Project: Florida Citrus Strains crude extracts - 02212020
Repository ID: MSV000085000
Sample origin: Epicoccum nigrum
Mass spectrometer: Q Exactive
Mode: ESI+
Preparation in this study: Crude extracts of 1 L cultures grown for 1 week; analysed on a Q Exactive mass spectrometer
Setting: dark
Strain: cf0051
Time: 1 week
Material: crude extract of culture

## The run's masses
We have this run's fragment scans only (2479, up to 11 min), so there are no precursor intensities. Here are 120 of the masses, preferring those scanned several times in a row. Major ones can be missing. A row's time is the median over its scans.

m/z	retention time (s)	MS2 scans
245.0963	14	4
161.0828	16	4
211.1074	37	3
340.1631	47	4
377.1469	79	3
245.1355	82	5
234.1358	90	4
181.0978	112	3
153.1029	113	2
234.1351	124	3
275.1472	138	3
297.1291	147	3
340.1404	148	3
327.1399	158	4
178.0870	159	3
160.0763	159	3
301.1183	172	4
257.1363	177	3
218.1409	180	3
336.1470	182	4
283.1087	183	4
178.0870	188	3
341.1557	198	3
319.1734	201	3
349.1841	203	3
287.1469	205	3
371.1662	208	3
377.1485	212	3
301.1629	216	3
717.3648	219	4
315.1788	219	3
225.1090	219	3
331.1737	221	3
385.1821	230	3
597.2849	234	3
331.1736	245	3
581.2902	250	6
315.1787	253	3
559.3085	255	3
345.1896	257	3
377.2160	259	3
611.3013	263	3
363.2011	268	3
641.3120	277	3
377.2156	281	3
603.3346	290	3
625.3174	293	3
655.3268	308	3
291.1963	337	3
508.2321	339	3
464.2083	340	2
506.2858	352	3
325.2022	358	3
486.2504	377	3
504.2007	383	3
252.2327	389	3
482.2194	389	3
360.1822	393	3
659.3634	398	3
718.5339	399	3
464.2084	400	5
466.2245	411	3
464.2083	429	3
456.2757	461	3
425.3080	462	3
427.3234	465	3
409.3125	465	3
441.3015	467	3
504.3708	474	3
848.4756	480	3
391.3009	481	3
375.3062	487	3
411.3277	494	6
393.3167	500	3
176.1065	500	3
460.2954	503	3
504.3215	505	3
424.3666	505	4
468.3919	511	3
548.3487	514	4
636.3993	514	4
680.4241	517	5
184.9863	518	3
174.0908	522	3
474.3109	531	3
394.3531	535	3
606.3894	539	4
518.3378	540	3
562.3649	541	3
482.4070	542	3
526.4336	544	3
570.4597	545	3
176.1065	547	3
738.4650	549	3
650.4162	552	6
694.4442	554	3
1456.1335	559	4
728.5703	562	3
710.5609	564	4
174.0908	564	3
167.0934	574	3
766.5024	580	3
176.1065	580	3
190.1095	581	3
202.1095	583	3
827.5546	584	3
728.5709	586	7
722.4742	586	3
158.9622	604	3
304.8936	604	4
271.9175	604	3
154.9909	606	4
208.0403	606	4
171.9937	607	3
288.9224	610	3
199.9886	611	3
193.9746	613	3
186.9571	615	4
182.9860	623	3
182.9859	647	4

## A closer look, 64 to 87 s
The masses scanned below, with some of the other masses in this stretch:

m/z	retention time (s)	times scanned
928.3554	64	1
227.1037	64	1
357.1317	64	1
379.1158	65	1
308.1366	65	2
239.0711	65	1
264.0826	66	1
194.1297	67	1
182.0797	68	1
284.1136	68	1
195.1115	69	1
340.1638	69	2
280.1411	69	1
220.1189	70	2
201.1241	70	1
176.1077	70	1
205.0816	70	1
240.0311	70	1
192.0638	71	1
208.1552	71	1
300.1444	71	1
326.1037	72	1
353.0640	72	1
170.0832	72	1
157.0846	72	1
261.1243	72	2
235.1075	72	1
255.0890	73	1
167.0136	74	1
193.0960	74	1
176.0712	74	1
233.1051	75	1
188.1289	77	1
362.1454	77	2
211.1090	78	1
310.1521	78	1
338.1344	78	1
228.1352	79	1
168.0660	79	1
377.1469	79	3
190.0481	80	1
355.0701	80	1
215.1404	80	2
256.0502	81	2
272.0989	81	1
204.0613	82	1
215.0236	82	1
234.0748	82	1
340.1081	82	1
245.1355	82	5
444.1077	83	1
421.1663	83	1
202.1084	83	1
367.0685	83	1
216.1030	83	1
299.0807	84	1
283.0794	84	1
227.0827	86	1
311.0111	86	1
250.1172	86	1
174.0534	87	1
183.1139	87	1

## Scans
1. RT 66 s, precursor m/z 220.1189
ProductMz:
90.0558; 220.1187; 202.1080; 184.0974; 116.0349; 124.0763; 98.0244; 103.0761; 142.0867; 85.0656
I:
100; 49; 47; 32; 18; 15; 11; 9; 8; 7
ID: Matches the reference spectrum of pantothenic acid. Formula C9H17NO5, ion [M+H]+, structure CC(C)(CO)C(O)C(=O)NCCC(=O)O.
Peaks:
85.0656 C5H9O+
90.0558 C3H8NO2+
98.0244 C4H4NO2+
103.0761 C5H11O2+ (*C(O)C(C)(C)CO)
116.0349 C4H6NO3+ (*C(=O)NCCC(=O)O)
124.0763 C7H10NO+
142.0867 C7H12NO2+ loss of C2H6O3
184.0974 C9H14NO3+ loss of 2 H2O
202.1080 C9H16NO4+ loss of H2O
220.1187 C9H18NO5+ (precursor)

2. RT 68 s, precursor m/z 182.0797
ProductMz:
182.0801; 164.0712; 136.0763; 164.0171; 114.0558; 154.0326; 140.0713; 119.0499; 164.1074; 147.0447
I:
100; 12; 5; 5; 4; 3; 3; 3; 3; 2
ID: Best ion formula, uncertain: C7H13NNaO3+. The call may need more than this one scan.

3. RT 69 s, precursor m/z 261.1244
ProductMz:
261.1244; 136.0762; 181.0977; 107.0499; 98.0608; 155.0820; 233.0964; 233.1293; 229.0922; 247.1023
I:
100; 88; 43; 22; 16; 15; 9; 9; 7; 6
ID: Level 3: C14H16N2O3 | [M+H]+ | cyclo(tyrosyl-prolyl) or isomer | C(c1ccc(O)cc1)C1NC(=O)C2CCCN2C1=O.
Peaks:
98.0608 C5H8NO+
107.0499 C7H7O+
136.0762 C8H10NO+
155.0820 C7H11N2O2+
233.1293 C13H17N2O2+ loss of CO
261.1244 C14H17N2O3+ (precursor)

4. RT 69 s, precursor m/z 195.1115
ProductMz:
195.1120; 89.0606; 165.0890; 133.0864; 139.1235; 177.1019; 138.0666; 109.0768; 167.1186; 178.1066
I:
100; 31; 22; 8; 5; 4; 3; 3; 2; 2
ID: Best ion formula, uncertain: C8H16N2NaO2+. This ion alone may not settle the call.
Peaks:
109.0768 C6H9N2+
195.1120 C8H16N2NaO2+ (precursor)

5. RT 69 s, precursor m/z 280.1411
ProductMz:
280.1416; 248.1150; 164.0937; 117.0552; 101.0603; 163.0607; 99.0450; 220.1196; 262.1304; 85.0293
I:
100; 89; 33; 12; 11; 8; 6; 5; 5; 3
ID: Neutral losses: CH4O to 248.1150. Small ions: 164.0937 C7H10N5+, 117.0552 C5H9O3+, 101.0603 C5H9O2+, 99.0450 C5H7O2+. Formula candidates: C12H18N5O3+ 0.31.

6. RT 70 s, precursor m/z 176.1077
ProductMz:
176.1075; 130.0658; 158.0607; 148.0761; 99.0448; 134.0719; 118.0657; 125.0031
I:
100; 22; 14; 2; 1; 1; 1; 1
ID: The ion is C11H14NO+.
Peaks:
118.0657 C8H8N+ loss of C3H6O
130.0658 C9H8N+ loss of C2H6O
148.0761 C9H10NO+ loss of C2H4
176.1075 C11H14NO+ (precursor)

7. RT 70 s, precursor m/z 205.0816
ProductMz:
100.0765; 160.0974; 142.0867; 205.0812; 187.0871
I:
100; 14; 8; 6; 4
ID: Small ions: 142.0867 C7H12NO2+, 100.0765 C5H10NO+.

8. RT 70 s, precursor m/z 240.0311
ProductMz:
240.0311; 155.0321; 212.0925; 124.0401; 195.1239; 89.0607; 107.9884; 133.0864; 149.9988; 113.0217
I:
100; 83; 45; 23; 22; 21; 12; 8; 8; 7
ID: Ion C8H11NNaO4S+, likely [M+Na]+ of C8H11NO4S; structure open. A better scan would help confirm this.
Peaks:
89.0607 C4H9O2+
107.9884 C3H3NNaS+
113.0217 C3H6NaO3+
124.0401 C6H6NO2+
149.9988 C5H5NNaOS+ loss of C3H6O3
155.0321 C5H8NaO4+ loss of C3H3NS
240.0311 C8H11NNaO4S+ (precursor)

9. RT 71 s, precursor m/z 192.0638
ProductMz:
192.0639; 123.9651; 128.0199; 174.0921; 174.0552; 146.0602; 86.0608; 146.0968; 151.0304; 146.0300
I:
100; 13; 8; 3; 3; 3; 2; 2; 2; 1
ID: Small ions: 86.0608 C4H8NO+.

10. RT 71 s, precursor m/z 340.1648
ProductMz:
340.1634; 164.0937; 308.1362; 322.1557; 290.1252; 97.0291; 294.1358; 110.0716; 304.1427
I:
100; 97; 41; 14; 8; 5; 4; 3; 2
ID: Ion C14H22N5O5+, likely [M+H]+ of C14H21N5O5; structure open.
Peaks:
97.0291 C5H5O2+
164.0937 C7H10N5+
290.1252 C13H16N5O3+
308.1362 C13H18N5O4+ loss of CH4O
340.1634 C14H22N5O5+ (precursor)

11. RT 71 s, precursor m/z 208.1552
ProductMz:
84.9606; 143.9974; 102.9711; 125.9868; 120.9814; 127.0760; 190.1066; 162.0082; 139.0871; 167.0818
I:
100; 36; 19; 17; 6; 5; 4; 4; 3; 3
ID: Best ion formula, uncertain: C9H22NO4+. This ion alone may not settle the call. Some main peaks are unassigned, so the spectrum may be mixed.

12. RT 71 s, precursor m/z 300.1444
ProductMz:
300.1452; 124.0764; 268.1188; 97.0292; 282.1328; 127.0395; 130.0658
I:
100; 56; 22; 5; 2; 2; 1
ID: Ion C14H22NO6+, likely [M+H]+ of C14H21NO6; structure open.
Peaks:
97.0292 C5H5O2+
124.0764 C7H10NO+
268.1188 C13H18NO5+ loss of CH4O
300.1452 C14H22NO6+ (precursor)

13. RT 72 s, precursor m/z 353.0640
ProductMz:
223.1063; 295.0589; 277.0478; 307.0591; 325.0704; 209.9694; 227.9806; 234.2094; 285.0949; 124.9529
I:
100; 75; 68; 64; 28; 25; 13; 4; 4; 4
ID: Neutral losses: CO to 325.0704, CH2O2 to 307.0591.

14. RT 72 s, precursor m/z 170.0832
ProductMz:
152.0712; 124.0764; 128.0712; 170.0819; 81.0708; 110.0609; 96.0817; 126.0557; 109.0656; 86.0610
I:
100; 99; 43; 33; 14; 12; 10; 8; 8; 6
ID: Neutral losses: C2H4O2 to 110.0609, C2H2O3 to 96.0817. Small ions: 152.0712 C8H10NO2+, 128.0712 C6H10NO2+, 126.0557 C6H8NO2+, 124.0764 C7H10NO+, 110.0609 C6H8NO+, 109.0656 C7H9O+, 96.0817 C6H10N+, 86.0610 C4H8NO+, 81.0708 C6H9+.

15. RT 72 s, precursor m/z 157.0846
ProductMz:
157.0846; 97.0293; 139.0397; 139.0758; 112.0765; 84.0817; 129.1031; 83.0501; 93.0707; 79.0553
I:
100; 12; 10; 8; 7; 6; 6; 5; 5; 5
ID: Small ions: 112.0765 C6H10NO+, 97.0293 C5H5O2+, 84.0817 C5H10N+, 83.0501 C5H7O+. Commonly read as 84.0817 (lysine or pipecolate immonium), though other structures fit.

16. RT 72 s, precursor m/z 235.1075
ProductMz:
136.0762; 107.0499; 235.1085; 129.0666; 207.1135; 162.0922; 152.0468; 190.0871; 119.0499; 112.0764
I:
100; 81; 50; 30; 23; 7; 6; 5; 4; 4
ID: The ion is C12H15N2O3+.
Peaks:
107.0499 C7H7O+
112.0764 C6H10NO+
119.0499 C8H7O+
129.0666 C5H9N2O2+
136.0762 C8H10NO+ loss of C4H5NO2
162.0922 C10H12NO+ loss of C2H3NO2
190.0871 C11H12NO2+ loss of CH3NO
207.1135 C11H15N2O2+ loss of CO
235.1085 C12H15N2O3+ (precursor)

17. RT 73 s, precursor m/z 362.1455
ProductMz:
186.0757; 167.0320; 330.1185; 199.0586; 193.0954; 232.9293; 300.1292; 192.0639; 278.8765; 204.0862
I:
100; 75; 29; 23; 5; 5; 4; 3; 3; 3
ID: Ion C14H21N5NaO5+, likely [M+Na]+ of C14H21N5O5; structure open. This ion alone may not settle the call.
Peaks:
167.0320 C6H8NaO4+
193.0954 C8H14N2NaO2+
199.0586 C7H12NaO5+
330.1185 C13H17N5NaO4+ loss of CH4O

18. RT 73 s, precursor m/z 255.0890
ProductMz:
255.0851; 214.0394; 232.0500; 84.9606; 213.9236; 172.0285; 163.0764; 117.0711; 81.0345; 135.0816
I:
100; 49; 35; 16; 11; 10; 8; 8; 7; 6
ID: Small ions: 135.0816 C9H11O+, 117.0711 C9H9+, 81.0345 C5H5O+.

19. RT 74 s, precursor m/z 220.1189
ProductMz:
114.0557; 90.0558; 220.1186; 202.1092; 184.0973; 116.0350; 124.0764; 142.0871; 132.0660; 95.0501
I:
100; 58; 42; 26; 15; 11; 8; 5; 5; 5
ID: [M+H]+ of C9H17NO5, probably pantothenic acid, CC(C)(CO)C(O)C(=O)NCCC(=O)O.
Peaks:
90.0558 C3H8NO2+
95.0501 C6H7O+
114.0557 C5H8NO2+
116.0350 C4H6NO3+ (*C(=O)NCCC(=O)O)
124.0764 C7H10NO+
132.0660 C5H10NO3+ loss of C4H8O2
142.0871 C7H12NO2+ loss of C2H6O3
184.0973 C9H14NO3+ loss of 2 H2O
202.1092 C9H16NO4+ loss of H2O
220.1186 C9H18NO5+ (precursor)
Candidates for C9H17NO5 [M+H]+, with the chance of each:
77% pantothenic acid, CC(C)(CO)C(O)C(=O)NCCC(=O)O
5% 3-[(2,5-dihydroxy-4-methylpentanoyl)amino]propanoic acid, CC(CO)CC(O)C(=O)NCCC(=O)O
18% not listed

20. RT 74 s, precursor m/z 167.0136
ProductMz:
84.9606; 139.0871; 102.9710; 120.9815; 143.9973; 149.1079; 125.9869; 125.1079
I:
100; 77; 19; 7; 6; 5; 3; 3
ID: Probably not a sample metabolite as such: calcium adduct ion, CaC5H7N2O2+.

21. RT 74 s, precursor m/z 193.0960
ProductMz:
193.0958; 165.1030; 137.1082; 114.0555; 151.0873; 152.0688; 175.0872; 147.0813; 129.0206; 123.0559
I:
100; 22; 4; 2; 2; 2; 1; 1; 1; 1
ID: Small ions: 165.1030 C9H13N2O+, 151.0873 C8H11N2O+, 137.1082 C8H13N2+, 114.0555 C5H8NO2+.

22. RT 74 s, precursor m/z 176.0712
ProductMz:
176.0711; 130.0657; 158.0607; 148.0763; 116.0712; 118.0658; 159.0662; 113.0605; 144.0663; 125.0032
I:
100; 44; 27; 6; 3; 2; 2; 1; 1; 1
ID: Ion C10H10NO2+, likely [M+H]+ of C10H9NO2; structure open.
Peaks:
118.0658 C8H8N+ loss of C2H2O2
130.0657 C9H8N+ loss of CH2O2
148.0763 C9H10NO+ loss of CO
158.0607 C10H8NO+ loss of H2O
176.0711 C10H10NO2+ (precursor)

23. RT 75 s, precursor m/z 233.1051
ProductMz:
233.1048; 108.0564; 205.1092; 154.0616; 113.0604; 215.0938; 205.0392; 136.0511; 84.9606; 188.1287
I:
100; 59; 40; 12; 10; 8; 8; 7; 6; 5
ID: Ion C11H13N4O2+, likely [M+H]+ of C11H12N4O2; structure open.
Peaks:
108.0564 C5H6N3+
113.0604 C6H9O2+
136.0511 C6H6N3O+ loss of C5H7NO
154.0616 C6H8N3O2+ loss of C5H5N
205.1092 C10H13N4O+ loss of CO
215.0938 C11H11N4O+ loss of H2O
233.1048 C11H13N4O2+ (precursor)
Candidates for C11H12N4O2 [M+H]+, with the chance of each:
21% O=C1C(=Cc2cnc[nH]2)N=C(O)C2CCCN12 (in silico)
79% not listed

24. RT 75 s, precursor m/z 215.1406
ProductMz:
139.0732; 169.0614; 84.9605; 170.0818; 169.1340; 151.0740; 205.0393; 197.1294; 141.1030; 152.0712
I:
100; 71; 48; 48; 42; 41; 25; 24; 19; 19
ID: The ion is C10H19N2O3+. A better scan would help confirm this.

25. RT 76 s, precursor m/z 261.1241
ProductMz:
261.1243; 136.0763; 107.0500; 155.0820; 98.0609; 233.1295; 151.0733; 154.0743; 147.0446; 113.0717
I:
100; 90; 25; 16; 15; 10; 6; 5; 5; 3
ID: [M+H]+ of C14H16N2O3. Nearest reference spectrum cyclo(tyrosyl-prolyl), c1cc(CC2NC(=O)C3CCCN3C2=O)ccc1O; the fit is partial, so an isomer is as likely.
Peaks:
98.0609 C5H8NO+
107.0500 C7H7O+
113.0717 C5H9N2O+
136.0763 C8H10NO+
147.0446 C9H7O2+
155.0820 C7H11N2O2+
233.1295 C13H17N2O2+ loss of CO
261.1243 C14H17N2O3+ (precursor)

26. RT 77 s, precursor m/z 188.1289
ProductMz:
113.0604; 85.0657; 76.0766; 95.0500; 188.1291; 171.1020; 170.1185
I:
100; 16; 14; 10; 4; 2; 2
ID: The ion is C9H18NO3+.
Peaks:
76.0766 C3H10NO+
85.0657 C5H9O+
95.0500 C6H7O+
113.0604 C6H9O2+ loss of C3H9NO
188.1291 C9H18NO3+ (precursor)

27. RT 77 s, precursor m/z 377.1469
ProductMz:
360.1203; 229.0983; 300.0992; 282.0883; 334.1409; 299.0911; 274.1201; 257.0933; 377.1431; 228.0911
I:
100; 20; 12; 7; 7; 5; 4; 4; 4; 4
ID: The ion is C17H21N4O6+.
Peaks:
229.0983 C13H13N2O2+
274.1201 C14H16N3O3+
282.0883 C15H12N3O3+
300.0992 C15H14N3O4+ loss of C2H7NO2
334.1409 C16H20N3O5+ loss of HNCO
360.1203 C17H18N3O6+ loss of NH3

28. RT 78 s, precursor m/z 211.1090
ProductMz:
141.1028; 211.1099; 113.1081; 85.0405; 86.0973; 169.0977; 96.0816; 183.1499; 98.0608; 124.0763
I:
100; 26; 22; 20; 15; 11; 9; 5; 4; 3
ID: The ion is C10H15N2O3+.
Peaks:
85.0405 C3H5N2O+
86.0973 C5H12N+
96.0816 C6H10N+
113.1081 C6H13N2+ loss of C4H2O3
141.1028 C7H13N2O+ loss of C3H2O2
169.0977 C8H13N2O2+ loss of C2H2O
211.1099 C10H15N2O3+ (precursor)

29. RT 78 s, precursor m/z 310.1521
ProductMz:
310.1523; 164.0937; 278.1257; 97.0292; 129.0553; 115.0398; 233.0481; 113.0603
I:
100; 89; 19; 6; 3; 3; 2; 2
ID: The ion is C13H20N5O4+.
Peaks:
97.0292 C5H5O2+
164.0937 C7H10N5+
278.1257 C12H16N5O3+ loss of CH4O
310.1523 C13H20N5O4+ (precursor)

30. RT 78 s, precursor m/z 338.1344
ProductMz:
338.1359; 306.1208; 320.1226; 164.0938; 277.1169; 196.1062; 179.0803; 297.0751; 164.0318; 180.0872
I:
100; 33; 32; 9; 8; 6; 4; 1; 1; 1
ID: Small ions: 164.0938 C7H10N5+. Formula candidates: C13H21N3NaO6+ 0.12.

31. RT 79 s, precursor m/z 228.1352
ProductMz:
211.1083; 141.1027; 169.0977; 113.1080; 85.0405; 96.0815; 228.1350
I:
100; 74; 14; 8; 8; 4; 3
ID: Ion C10H18N3O3+, likely [M+H]+ of C10H17N3O3; structure open.
Peaks:
85.0405 C3H5N2O+
113.1080 C6H13N2+
141.1027 C7H13N2O+ loss of C3H5NO2
169.0977 C8H13N2O2+ loss of C2H5NO
211.1083 C10H15N2O3+ loss of NH3
228.1350 C10H18N3O3+ (precursor)
Candidates for C10H17N3O3 [M+H]+, with the chance of each:
31% Cordycedipeptide A, CCC(C)C1NC(=O)C(CC(N)=O)NC1=O
20% CC(C)CC1NC(=O)C(CC(N)=O)NC1=O
49% not listed

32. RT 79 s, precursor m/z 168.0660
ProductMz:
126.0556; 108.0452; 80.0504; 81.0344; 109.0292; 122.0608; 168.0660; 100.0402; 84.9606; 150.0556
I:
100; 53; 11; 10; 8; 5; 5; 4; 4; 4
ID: The ion is C8H10NO3+.
Peaks:
80.0504 C5H6N+ loss of C3H4O3
81.0344 C5H5O+ loss of C3H5NO2
100.0402 C4H6NO2+ loss of C4H4O
108.0452 C6H6NO+ loss of C2H4O2
109.0292 C6H5O2+ loss of C2H5NO
122.0608 C7H8NO+ loss of CH2O2
126.0556 C6H8NO2+ loss of C2H2O
150.0556 C8H8NO2+ loss of H2O
168.0660 C8H10NO3+ (precursor)

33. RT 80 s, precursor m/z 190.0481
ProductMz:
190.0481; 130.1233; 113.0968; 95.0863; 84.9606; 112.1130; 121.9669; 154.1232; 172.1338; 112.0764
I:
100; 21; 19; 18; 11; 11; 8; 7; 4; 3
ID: The ion is C8H9NNaO3+. This ion alone may not settle the call.

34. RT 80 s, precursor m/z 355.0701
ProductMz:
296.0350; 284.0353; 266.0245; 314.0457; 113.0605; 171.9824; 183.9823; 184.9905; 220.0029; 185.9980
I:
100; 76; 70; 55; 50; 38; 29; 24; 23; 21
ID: Small ions: 113.0605 C6H9O2+.

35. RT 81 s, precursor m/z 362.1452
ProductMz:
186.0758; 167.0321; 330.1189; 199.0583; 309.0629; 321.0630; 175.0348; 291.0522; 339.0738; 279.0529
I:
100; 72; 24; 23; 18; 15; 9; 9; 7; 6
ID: Ion C14H21N5NaO5+, likely [M+Na]+ of C14H21N5O5; structure open. This ion alone may not settle the call.
Peaks:
167.0321 C6H8NaO4+
186.0758 C7H9N5Na+
199.0583 C7H12NaO5+
330.1189 C13H17N5NaO4+ loss of CH4O

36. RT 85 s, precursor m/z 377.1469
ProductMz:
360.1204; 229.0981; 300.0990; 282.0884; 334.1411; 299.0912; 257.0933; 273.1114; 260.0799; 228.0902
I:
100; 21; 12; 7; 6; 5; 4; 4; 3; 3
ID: The ion is C17H21N4O6+. Likely class: Indoles and derivatives.
Peaks:
229.0981 C13H13N2O2+
257.0933 C14H13N2O3+
282.0884 C15H12N3O3+
300.0990 C15H14N3O4+ loss of C2H7NO2
334.1411 C16H20N3O5+ loss of HNCO
360.1204 C17H18N3O6+ loss of NH3

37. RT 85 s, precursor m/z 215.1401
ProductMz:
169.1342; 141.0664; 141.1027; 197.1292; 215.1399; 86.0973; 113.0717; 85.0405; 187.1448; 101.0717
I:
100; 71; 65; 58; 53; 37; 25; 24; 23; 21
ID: Ion C10H19N2O3+, likely [M+H]+ of C10H18N2O3; structure open.
Peaks:
85.0405 C3H5N2O+
86.0973 C5H12N+
101.0717 C4H9N2O+
113.0717 C5H9N2O+
141.0664 C6H9N2O2+ loss of C4H10O
141.1027 C7H13N2O+ loss of C3H6O2
169.1342 C9H17N2O+ loss of CH2O2
187.1448 C9H19N2O2+ loss of CO
197.1292 C10H17N2O2+ loss of H2O
215.1399 C10H19N2O3+ (precursor)
Candidates for C10H18N2O3 [M+H]+, with the chance of each:
19% CC(C)CC1NC(=O)C(C(C)O)NC1=O
5% 3-butan-2-yl-6-(1-hydroxyethyl)piperazine-2,5-dione, CCC(C)C1NC(=O)C(C(C)O)NC1=O (in silico)
76% not listed

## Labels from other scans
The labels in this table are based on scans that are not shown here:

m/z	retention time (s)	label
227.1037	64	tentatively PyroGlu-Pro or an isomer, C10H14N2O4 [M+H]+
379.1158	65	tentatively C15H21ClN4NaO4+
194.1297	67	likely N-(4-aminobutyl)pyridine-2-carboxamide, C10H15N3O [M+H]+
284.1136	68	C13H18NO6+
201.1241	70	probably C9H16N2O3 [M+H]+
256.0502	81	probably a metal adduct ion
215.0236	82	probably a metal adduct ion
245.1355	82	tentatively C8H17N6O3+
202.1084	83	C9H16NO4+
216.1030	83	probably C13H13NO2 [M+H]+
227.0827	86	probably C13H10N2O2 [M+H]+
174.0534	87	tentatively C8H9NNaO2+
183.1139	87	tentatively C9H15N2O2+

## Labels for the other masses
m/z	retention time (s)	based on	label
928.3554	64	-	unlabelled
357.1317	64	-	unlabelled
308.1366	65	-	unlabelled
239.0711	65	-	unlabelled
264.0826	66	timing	probably [M+2Na-H]+ of the molecule that gives 220.1189 (putatively pantothenic acid)
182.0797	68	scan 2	tentatively C7H13NNaO3+
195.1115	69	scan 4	tentatively C8H16N2NaO2+
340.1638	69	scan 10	probably C14H21N5O5 [M+H]+
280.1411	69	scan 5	unlabelled
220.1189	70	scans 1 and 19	putatively pantothenic acid, C9H17NO5 [M+H]+
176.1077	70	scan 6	C11H14NO+
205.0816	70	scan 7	unlabelled
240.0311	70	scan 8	probably C8H11NO4S [M+Na]+
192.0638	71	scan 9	unlabelled
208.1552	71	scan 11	tentatively C9H22NO4+ (the spectrum may be mixed)
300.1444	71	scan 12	probably C14H21NO6 [M+H]+
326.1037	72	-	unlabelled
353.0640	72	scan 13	unlabelled
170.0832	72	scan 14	unlabelled
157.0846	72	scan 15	unlabelled
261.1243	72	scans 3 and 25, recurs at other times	tentatively cyclo(tyrosyl-prolyl) or an isomer, C14H16N2O3 [M+H]+ (perhaps background, or a peak's tail)
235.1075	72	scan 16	C12H15N2O3+
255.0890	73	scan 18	unlabelled
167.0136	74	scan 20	probably a calcium adduct ion
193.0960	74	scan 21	unlabelled
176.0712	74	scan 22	probably C10H9NO2 [M+H]+
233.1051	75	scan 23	probably C11H12N4O2 [M+H]+
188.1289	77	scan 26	C9H18NO3+
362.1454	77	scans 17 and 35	probably C14H21N5O5 [M+Na]+
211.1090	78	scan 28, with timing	probably [M+H-NH3]+ of the molecule that gives 228.1352 (C10H17N3O3)
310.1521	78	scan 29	C13H20N5O4+
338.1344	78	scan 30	unlabelled
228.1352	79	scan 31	probably C10H17N3O3 [M+H]+
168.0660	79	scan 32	C8H10NO3+
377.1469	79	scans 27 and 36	C17H21N4O6+
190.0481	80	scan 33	probably C8H9NNaO3+
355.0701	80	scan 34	unlabelled
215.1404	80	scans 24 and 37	probably C10H18N2O3 [M+H]+
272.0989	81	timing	probably [M+2Na-H]+ of the molecule that gives 228.1352 (C10H17N3O3)
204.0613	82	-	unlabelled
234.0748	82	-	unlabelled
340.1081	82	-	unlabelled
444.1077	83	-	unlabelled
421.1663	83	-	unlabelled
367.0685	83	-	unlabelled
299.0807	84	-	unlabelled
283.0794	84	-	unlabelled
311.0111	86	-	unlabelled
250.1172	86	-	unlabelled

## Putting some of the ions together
- At 70 s, 2 masses probably come from one molecule, putatively pantothenic acid (C9H17NO5): 220.1189 [M+H]+ and 264.0826 [M+2Na-H]+.
- At 79 s, 3 masses probably come from one molecule, C10H17N3O3: 228.1352 [M+H]+, 272.0989 [M+2Na-H]+ and 211.1090 [M+H-NH3]+.